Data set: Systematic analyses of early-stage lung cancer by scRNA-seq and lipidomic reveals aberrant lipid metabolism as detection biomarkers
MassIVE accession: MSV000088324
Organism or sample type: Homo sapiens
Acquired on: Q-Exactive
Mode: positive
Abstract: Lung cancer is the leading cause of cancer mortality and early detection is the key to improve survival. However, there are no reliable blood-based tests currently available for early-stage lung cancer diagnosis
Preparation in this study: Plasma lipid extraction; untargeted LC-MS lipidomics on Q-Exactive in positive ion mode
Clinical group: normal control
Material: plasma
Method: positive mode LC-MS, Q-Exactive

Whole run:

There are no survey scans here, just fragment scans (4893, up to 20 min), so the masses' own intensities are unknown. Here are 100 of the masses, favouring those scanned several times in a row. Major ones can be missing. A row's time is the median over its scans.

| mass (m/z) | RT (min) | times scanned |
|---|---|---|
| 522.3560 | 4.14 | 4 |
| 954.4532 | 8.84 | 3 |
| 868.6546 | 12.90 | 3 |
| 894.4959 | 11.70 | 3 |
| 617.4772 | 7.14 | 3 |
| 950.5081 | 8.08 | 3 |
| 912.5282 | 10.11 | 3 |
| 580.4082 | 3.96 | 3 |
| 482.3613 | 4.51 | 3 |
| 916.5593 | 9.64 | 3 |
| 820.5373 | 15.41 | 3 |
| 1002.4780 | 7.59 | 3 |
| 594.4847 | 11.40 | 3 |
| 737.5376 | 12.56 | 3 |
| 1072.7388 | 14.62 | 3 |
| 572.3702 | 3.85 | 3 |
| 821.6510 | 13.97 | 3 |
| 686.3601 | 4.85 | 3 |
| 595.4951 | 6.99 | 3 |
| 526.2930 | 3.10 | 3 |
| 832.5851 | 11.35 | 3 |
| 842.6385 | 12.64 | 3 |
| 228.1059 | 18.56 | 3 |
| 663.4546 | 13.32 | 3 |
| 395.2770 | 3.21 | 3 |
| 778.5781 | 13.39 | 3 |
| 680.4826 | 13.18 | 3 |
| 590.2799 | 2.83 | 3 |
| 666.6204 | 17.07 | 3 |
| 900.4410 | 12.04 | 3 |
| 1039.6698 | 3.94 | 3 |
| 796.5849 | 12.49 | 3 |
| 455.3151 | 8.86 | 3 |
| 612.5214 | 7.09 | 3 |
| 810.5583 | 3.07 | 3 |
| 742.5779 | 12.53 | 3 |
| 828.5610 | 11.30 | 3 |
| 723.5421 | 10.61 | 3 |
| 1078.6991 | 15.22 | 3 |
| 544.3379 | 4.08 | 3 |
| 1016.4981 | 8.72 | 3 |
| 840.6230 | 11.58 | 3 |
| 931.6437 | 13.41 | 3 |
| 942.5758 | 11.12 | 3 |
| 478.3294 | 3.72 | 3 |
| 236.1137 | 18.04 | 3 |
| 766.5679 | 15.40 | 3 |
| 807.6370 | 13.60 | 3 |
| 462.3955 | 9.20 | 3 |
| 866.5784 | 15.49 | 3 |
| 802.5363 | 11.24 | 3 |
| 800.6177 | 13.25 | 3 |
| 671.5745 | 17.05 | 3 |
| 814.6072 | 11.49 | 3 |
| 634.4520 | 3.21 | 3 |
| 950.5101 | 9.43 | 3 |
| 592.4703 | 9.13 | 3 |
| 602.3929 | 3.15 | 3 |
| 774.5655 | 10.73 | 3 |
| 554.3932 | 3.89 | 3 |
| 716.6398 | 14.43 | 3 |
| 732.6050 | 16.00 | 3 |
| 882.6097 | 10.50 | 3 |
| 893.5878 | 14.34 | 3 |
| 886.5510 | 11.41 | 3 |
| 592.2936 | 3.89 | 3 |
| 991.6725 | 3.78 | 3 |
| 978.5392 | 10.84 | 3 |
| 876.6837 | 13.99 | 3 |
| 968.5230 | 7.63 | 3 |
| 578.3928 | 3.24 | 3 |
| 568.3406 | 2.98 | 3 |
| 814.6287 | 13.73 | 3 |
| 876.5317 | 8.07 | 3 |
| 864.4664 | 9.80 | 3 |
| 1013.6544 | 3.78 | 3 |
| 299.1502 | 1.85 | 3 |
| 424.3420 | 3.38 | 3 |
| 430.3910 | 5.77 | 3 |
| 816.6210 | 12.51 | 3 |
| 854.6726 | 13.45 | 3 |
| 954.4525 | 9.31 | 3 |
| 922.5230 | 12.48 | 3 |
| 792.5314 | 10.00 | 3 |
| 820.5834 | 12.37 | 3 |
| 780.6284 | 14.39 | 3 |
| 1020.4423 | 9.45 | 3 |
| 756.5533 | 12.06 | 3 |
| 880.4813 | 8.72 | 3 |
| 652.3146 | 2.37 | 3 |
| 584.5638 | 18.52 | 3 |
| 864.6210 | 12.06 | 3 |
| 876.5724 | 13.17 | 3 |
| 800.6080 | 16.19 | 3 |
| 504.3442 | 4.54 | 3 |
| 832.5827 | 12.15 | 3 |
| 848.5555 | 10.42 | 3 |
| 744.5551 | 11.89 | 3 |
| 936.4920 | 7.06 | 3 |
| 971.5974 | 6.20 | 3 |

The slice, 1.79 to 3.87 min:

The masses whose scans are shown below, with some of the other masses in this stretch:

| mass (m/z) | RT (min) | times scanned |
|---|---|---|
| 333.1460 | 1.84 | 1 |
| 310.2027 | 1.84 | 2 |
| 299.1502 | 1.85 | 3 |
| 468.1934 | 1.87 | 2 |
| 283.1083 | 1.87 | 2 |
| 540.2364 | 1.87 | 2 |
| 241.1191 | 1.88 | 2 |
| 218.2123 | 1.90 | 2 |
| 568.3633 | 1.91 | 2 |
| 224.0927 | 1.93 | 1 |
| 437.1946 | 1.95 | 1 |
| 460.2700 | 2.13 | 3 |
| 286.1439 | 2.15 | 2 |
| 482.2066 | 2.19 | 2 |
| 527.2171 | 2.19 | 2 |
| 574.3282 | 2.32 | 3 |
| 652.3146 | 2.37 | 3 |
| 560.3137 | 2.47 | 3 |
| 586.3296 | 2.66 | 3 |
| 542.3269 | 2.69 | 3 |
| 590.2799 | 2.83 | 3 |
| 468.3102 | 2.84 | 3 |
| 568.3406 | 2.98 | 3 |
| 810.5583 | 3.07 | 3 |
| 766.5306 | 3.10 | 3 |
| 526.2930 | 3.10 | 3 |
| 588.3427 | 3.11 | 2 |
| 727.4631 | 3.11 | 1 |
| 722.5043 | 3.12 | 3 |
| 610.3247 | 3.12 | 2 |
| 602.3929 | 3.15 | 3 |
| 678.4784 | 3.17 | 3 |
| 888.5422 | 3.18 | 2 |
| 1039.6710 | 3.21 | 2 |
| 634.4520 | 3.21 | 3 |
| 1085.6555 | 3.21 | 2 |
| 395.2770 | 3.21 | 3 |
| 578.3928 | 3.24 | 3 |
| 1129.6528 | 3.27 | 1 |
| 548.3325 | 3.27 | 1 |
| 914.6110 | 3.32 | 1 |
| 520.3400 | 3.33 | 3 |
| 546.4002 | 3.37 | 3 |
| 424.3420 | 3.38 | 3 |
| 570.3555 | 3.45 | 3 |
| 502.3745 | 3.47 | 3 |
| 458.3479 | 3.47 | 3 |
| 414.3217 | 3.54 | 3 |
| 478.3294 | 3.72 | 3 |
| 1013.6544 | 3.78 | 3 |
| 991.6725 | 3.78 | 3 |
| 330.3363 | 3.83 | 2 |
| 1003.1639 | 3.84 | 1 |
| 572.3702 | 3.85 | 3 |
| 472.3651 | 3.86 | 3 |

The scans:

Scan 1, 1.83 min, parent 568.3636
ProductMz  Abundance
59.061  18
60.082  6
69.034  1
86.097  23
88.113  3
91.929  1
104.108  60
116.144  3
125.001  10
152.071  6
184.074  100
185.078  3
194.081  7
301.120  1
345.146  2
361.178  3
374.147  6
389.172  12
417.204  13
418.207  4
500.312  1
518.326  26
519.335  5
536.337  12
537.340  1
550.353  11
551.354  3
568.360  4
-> C27H55NO9P+; most likely C27H54NO9P as [M+H]+. No structure assigned. Class: Glycerophospholipids.
Chance of each structure for C27H54NO9P [M+H]+: COC(=O)CCCCCCCCCCCCCCCCC(=O)OCC(O)COP(=O)([O-])OCC[N+](C)(C)C (in silico) 0.14; none of these 0.86
Peaks: 568.360 precursor; 550.353 C27H53NO8P+ (loss of H2O); 536.337 C26H51NO8P+ (loss of CH4O); 518.326 C26H49NO7P+; 194.081 C10H12NO3+; 152.071 C8H10NO2+; 125.001 C2H6O4P+; 104.108 C5H14NO+; 86.097 C5H12N+; 60.082 C3H10N+

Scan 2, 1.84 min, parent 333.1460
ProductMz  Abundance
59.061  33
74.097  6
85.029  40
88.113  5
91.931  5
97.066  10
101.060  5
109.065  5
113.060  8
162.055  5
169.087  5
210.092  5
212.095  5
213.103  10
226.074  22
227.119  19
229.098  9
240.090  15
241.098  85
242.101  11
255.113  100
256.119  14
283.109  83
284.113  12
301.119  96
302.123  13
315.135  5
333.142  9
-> C17H21N2O5+; most likely C17H20N2O5 as [M+H]+. No structure assigned.
Peaks: 315.135 C17H19N2O4+ (loss of H2O); 301.119 C16H17N2O4+ (loss of CH4O); 283.109 C16H15N2O3+; 255.113 C15H15N2O2+ (loss of C2H6O3); 241.098 C14H13N2O2+ (loss of C3H8O3); 240.090 C11H14NO5+ (loss of C6H7N); 229.098 C13H13N2O2+; 227.119 C14H15N2O+; 226.074 C10H12NO5+; 213.103 C13H13N2O+; 212.095 C10H14NO4+; 210.092 C14H12NO+; 169.087 C9H13O3+; 162.055 C9H8NO2+; 113.060 C6H9O2+; 109.065 C7H9O+; 101.060 C5H9O2+; 97.066 C6H9O+; 88.113 C5H14N+; 85.029 C4H5O2+; 74.097 C4H12N+; 59.061 C2H7N2+

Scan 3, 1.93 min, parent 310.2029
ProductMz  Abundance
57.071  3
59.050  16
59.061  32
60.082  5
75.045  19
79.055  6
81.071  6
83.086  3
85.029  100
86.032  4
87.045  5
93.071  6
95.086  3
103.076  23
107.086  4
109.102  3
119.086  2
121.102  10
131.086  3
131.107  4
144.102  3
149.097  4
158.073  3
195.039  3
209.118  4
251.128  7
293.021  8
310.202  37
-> Lipid: CAR 10:3 (C17H27NO4, [M+H]+). The chain is known only by its carbons and double bonds.
Peaks: 310.202 precursor; 251.128 C14H19O4+ (loss of C3H9N); 149.097 C10H13O+; 131.107 C7H15O2+; 121.102 C9H13+; 103.076 C5H11O2+; 93.071 C7H9+; 87.045 C4H7O2+; 85.029 C4H5O2+; 81.071 C6H9+; 79.055 C6H7+; 75.045 C3H7O2+; 60.082 C3H10N+; 59.050 C3H7O+

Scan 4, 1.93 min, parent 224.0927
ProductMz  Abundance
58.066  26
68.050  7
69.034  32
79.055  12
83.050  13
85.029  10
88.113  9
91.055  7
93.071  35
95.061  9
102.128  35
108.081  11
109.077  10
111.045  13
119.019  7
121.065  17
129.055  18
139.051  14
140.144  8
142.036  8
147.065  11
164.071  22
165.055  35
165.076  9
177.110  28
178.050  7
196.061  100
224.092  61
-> Best ion formula, uncertain: C11H14NO4+.
Peaks: 224.092 precursor; 196.061 C9H10NO4+ (loss of C2H4); 178.050 C9H8NO3+ (loss of C2H6O); 165.055 C9H9O3+ (loss of C2H5NO); 164.071 C9H10NO2+ (loss of C2H4O2); 147.065 C6H11O4+ (loss of C5H3N); 129.055 C6H9O3+ (loss of C5H5NO); 121.065 C8H9O+; 111.045 C6H7O2+; 108.081 C7H10N+; 93.071 C7H9+; 91.055 C7H7+; 85.029 C4H5O2+; 83.050 C5H7O+; 79.055 C6H7+; 69.034 C4H5O+; 68.050 C4H6N+; 58.066 C3H8N+

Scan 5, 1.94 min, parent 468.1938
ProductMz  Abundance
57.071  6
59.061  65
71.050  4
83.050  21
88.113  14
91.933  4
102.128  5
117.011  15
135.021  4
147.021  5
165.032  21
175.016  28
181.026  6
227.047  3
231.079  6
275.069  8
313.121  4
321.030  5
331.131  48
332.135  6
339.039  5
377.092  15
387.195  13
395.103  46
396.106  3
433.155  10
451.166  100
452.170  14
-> Small ions: 88.113 C5H14N+, 59.061 C2H7N2+, 57.071 C4H9+. Formula candidates: C21H31N3O7P+ 0.11; C20H30N5O6S+ 0.10.

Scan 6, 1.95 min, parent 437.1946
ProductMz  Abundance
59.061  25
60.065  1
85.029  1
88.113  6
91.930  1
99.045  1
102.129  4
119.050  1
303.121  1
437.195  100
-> Small ions: 102.129 C6H16N+, 88.113 C5H14N+, 59.061 C2H7N2+.

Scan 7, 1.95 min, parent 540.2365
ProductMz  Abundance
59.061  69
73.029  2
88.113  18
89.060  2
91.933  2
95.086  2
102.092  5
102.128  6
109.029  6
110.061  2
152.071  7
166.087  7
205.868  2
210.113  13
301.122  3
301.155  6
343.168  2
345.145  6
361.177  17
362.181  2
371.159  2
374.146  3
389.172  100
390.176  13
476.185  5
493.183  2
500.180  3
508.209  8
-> Small ions: 102.128 C6H16N+, 88.113 C5H14N+, 59.061 C2H7N2+.

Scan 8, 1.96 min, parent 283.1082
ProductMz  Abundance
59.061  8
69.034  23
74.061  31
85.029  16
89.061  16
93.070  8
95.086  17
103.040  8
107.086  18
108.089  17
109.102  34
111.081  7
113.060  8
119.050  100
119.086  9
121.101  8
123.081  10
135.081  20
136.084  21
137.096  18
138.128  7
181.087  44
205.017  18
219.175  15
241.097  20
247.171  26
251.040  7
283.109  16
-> C16H15N2O3+; most likely C16H14N2O3 as [M+H]+. No structure assigned.
Peaks: 283.109 precursor; 241.097 C14H13N2O2+ (loss of C2H2O); 135.081 C9H11O+; 123.081 C8H11O+; 119.086 C9H11+; 119.050 C8H7O+; 113.060 C6H9O2+; 107.086 C8H11+; 103.040 C4H7O3+; 93.070 C7H9+; 85.029 C4H5O2+; 74.061 C3H8NO+; 69.034 C4H5O+; 59.061 C2H7N2+

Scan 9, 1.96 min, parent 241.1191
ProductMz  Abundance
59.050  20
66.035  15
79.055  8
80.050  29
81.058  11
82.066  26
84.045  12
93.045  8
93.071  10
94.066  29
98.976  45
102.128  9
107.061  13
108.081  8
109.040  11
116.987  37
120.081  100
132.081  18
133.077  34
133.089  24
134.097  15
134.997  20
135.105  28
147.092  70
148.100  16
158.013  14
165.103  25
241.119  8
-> Best ion formula, uncertain: C11H17N2O4+. This ion alone may not settle the call.
Peaks: 241.119 precursor; 165.103 C9H13N2O+ (loss of C2H4O3); 147.092 C9H11N2+ (loss of C2H6O4); 134.097 C9H12N+; 133.077 C8H9N2+; 132.081 C9H10N+; 120.081 C8H10N+; 109.040 C5H5N2O+; 108.081 C7H10N+; 107.061 C6H7N2+; 94.066 C6H8N+; 93.071 C7H9+; 93.045 C5H5N2+; 84.045 C4H6NO+; 82.066 C5H8N+; 80.050 C5H6N+; 79.055 C6H7+; 66.035 C4H4N+; 59.050 C3H7O+

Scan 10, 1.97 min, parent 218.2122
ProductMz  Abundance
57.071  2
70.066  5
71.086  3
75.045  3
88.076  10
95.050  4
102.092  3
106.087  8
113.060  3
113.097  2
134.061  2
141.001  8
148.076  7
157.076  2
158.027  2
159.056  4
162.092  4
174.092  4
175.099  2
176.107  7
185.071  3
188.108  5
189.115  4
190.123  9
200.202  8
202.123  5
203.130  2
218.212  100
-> C12H28NO2+; most likely C12H27NO2 as [M+H]+. No structure assigned.

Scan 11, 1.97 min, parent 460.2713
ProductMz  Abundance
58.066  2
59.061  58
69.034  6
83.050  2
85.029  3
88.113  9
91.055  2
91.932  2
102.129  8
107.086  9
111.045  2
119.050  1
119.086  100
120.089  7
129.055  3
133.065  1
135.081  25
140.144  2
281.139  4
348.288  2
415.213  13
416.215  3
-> Precursor loses C2H7N to 415.213. Small ions: 119.086 C9H11+, 107.086 C8H11+, 102.129 C6H16N+, 88.113 C5H14N+, 59.061 C2H7N2+. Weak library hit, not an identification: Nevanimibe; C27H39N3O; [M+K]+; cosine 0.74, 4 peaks.

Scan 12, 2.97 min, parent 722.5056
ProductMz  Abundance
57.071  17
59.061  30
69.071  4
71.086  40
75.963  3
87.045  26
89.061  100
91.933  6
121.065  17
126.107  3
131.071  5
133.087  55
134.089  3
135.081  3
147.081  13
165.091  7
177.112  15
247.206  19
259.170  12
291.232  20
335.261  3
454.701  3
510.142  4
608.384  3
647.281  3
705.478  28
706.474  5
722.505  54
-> Tentatively CCCCCCCCCc1ccc(OCCOCCOCCOCCOCCOCCOCCOCCOCCOCCOCCO)cc1 or a related isomer (C37H68O12, [M+NH4]+). Class: Phenol ethers.
Chance of each structure for C37H68O12 [M+NH4]+: CCCCCCCCCc1ccc(OCCOCCOCCOCCOCCOCCOCCOCCOCCOCCOCCO)cc1 0.35; CCCCCCC(C)(C)c1ccc(OCCOCCOCCOCCOCCOCCOCCOCCOCCOCCOCCO)cc1 0.11; CCC(C)CCC(CC)c1ccc(OCCOCCOCCOCCOCCOCCOCCOCCOCCOCCOCCO)cc1 0.07; none of these 0.47
Peaks: 722.505 precursor; 706.474 C36H68NO12+ (loss of CH4); 705.478 C37H69O12+ (loss of NH3); 291.232 C19H31O2+; 259.170 C17H23O2+; 247.206 C17H27O+; 177.112 C8H17O4+; 165.091 C10H13O2+; 147.081 C10H11O+; 133.087 C6H13O3+; 131.071 C6H11O3+; 121.065 C8H9O+; 89.061 C4H9O2+; 87.045 C4H7O2+; 71.086 C5H11+; 57.071 C4H9+

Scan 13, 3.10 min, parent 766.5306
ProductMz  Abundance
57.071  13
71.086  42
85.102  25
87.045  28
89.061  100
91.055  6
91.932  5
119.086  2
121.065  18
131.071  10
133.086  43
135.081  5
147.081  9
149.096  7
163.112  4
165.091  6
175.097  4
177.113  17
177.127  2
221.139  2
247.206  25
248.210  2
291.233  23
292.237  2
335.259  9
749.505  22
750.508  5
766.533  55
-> Tentatively CCCCCCCCCc1ccc(OCCOCCOCCOCCOCCOCCOCCOCCOCCOCCOCCOCCO)cc1 or a related isomer (C39H72O13, [M+NH4]+).
Chance of each structure for C39H72O13 [M+NH4]+: CCCCCCCCCc1ccc(OCCOCCOCCOCCOCCOCCOCCOCCOCCOCCOCCOCCO)cc1 0.33; CCCCCCC(C)(C)c1ccc(OCCOCCOCCOCCOCCOCCOCCOCCOCCOCCOCCOCCO)cc1 0.04; none of these 0.63
Peaks: 766.533 precursor; 749.505 C39H73O13+ (loss of NH3); 335.259 C21H35O3+; 291.233 C19H31O2+; 247.206 C17H27O+; 177.113 C8H17O4+; 175.097 C8H15O4+; 165.091 C10H13O2+; 163.112 C11H15O+; 149.096 C10H13O+; 147.081 C10H11O+; 135.081 C9H11O+; 133.086 C6H13O3+; 131.071 C6H11O3+; 121.065 C8H9O+; 91.055 C7H7+; 89.061 C4H9O2+; 87.045 C4H7O2+; 85.102 C6H13+; 71.086 C5H11+; 57.071 C4H9+

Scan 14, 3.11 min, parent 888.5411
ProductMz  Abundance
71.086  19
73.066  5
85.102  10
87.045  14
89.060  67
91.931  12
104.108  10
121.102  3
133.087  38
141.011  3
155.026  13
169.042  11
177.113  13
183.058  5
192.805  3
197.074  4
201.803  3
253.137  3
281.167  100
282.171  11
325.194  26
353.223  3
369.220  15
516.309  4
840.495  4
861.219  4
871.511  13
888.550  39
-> Small ions: 104.108 C5H14NO+, 89.060 C4H9O2+, 87.045 C4H7O2+, 85.102 C6H13+, 71.086 C5H11+. Commonly read as 89.060 (polyethylene glycol unit), though other structures fit.

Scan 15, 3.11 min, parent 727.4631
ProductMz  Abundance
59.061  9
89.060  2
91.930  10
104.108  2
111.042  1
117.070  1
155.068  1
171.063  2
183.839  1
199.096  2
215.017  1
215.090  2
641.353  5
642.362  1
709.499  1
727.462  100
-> Comes out with scan 12, and the two masses fit one molecule, C37H68O12, as [M+NH4]+ there and [M+Na]+ here. The ion is then C37H68NaO12+.

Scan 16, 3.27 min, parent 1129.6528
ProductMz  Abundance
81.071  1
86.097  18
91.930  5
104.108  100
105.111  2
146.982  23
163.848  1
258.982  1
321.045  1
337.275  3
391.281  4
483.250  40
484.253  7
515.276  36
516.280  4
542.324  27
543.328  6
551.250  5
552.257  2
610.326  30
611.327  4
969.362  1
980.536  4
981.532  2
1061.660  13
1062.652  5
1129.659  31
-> Small ions: 104.108 C5H14NO+, 86.097 C5H12N+. Commonly read as 104.108 (choline), 86.097 (leucine or isoleucine immonium), though other structures fit.

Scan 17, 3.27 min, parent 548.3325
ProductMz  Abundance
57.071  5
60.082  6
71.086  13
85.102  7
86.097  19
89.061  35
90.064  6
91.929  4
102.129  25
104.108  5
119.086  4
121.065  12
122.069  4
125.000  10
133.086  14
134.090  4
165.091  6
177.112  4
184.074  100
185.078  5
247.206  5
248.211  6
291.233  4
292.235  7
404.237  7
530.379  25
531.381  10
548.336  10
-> Best ion formula, uncertain: C27H51NO8P+. A better scan would help confirm this.
Peaks: 548.336 precursor; 247.206 C17H27O+; 165.091 C10H13O2+; 125.000 C2H6O4P+; 121.065 C8H9O+; 104.108 C5H14NO+; 102.129 C6H16N+; 86.097 C5H12N+; 85.102 C6H13+; 71.086 C5H11+; 60.082 C3H10N+; 57.071 C4H9+

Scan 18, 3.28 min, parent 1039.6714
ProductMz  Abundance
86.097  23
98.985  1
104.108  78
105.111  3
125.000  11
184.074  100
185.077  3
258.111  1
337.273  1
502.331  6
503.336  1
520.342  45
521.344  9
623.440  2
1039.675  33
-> Best ion formula, uncertain: C52H101N2O14P2+. Class: Glycerophospholipids.
Peaks: 1039.675 precursor; 104.108 C5H14NO+; 86.097 C5H12N+

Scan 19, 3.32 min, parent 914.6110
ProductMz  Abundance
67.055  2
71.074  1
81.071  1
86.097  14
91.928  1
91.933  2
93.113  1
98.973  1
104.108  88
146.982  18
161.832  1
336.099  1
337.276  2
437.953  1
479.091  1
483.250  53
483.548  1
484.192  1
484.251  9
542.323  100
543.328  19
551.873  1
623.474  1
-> Small ions: 104.108 C5H14NO+, 86.097 C5H12N+. Commonly read as 104.108 (choline), though other structures fit.

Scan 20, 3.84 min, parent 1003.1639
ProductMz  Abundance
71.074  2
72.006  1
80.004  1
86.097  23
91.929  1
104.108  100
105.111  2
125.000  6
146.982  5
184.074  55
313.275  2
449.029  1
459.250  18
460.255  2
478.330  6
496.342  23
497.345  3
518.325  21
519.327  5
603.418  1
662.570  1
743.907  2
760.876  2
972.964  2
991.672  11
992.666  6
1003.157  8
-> Small ions: 104.108 C5H14NO+, 86.097 C5H12N+. Commonly read as 104.108 (choline), though other structures fit.

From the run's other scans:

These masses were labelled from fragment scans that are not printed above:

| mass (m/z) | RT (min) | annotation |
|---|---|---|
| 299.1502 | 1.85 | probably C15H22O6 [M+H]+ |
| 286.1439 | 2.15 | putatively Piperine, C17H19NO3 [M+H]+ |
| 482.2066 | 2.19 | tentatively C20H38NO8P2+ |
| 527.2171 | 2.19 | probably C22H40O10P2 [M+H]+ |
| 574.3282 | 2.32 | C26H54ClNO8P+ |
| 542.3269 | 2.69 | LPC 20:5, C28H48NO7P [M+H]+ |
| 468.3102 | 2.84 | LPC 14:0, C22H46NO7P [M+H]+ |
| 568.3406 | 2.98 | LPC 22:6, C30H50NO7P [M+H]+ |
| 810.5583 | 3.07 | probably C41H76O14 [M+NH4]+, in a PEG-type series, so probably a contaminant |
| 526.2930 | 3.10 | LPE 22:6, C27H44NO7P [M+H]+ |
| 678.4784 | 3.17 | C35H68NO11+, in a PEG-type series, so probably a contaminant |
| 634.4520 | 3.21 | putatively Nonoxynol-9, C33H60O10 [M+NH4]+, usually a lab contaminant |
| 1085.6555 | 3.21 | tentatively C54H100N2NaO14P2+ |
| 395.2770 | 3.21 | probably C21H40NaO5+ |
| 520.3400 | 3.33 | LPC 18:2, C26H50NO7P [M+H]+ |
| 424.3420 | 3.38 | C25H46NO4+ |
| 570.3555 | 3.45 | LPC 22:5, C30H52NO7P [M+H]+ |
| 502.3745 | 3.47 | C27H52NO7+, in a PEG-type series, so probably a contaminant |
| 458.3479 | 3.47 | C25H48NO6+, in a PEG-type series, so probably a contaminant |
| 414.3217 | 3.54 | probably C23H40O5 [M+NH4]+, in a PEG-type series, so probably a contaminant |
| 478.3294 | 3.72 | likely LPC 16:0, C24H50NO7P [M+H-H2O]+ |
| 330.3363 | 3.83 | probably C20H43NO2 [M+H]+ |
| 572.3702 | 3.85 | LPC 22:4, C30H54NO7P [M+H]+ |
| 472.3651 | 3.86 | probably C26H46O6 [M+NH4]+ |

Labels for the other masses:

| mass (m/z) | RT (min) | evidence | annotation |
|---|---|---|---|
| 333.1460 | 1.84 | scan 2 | probably C17H20N2O5 [M+H]+ |
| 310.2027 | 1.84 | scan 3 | CAR 10:3, C17H27NO4 [M+H]+ |
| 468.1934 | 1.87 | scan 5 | no label |
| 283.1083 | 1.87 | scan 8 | probably C16H14N2O3 [M+H]+ |
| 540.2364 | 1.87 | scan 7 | no label |
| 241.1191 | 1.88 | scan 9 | tentatively C11H17N2O4+ |
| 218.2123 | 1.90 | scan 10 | probably C12H27NO2 [M+H]+ |
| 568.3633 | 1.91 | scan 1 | probably C27H54NO9P [M+H]+ |
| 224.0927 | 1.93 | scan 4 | tentatively C11H14NO4+ |
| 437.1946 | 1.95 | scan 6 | no label |
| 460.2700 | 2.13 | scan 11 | no label |
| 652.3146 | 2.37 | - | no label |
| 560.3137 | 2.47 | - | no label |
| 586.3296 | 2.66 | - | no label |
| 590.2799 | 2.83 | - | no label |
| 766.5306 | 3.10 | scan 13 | tentatively CCCCCCCCCc1ccc(OCCOCCOCCOCCOCCOCCOCCOCCOCCOCCOCCOCCO)cc1 or an isomer, C39H72O13 [M+NH4]+, usually a lab contaminant |
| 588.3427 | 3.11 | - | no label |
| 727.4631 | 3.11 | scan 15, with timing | probably [M+Na]+ of the molecule that gives 722.5043 (C37H68O12), usually a lab contaminant |
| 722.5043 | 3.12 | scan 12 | tentatively CCCCCCCCCc1ccc(OCCOCCOCCOCCOCCOCCOCCOCCOCCOCCOCCO)cc1 or an isomer, C37H68O12 [M+NH4]+, usually a lab contaminant |
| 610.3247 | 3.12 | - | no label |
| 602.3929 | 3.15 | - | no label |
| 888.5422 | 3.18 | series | probably an ethoxylated polymer, in a series with steps of C2H4O |
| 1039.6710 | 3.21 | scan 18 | tentatively C52H101N2O14P2+ |
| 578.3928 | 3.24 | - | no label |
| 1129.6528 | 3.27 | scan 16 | no label |
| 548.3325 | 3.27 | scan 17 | tentatively C27H51NO8P+ |
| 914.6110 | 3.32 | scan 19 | no label |
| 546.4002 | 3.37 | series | probably an ethoxylated polymer, in a series with steps of C2H4O |
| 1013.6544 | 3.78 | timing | probably [2M+Na]+ of the molecule that gives 478.3294 (likely LPC 16:0) |
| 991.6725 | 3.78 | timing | probably [2M+H]+ of the molecule that gives 478.3294 (likely LPC 16:0) |
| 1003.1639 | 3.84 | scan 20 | no label |

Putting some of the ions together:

- At 3.12 min, 2 masses probably come from one molecule, tentatively CCCCCCCCCc1ccc(OCCOCCOCCOCCOCCOCCOCCOCCOCCOCCOCCO)cc1 or an isomer (C37H68O12), usually a lab contaminant: 722.5043 [M+NH4]+ and 727.4631 [M+Na]+.
- At 3.72 min, 3 masses probably come from one molecule, likely LPC 16:0 (C24H50NO7P): 478.3294 [M+H-H2O]+, 991.6725 [2M+H]+ and 1013.6544 [2M+Na]+.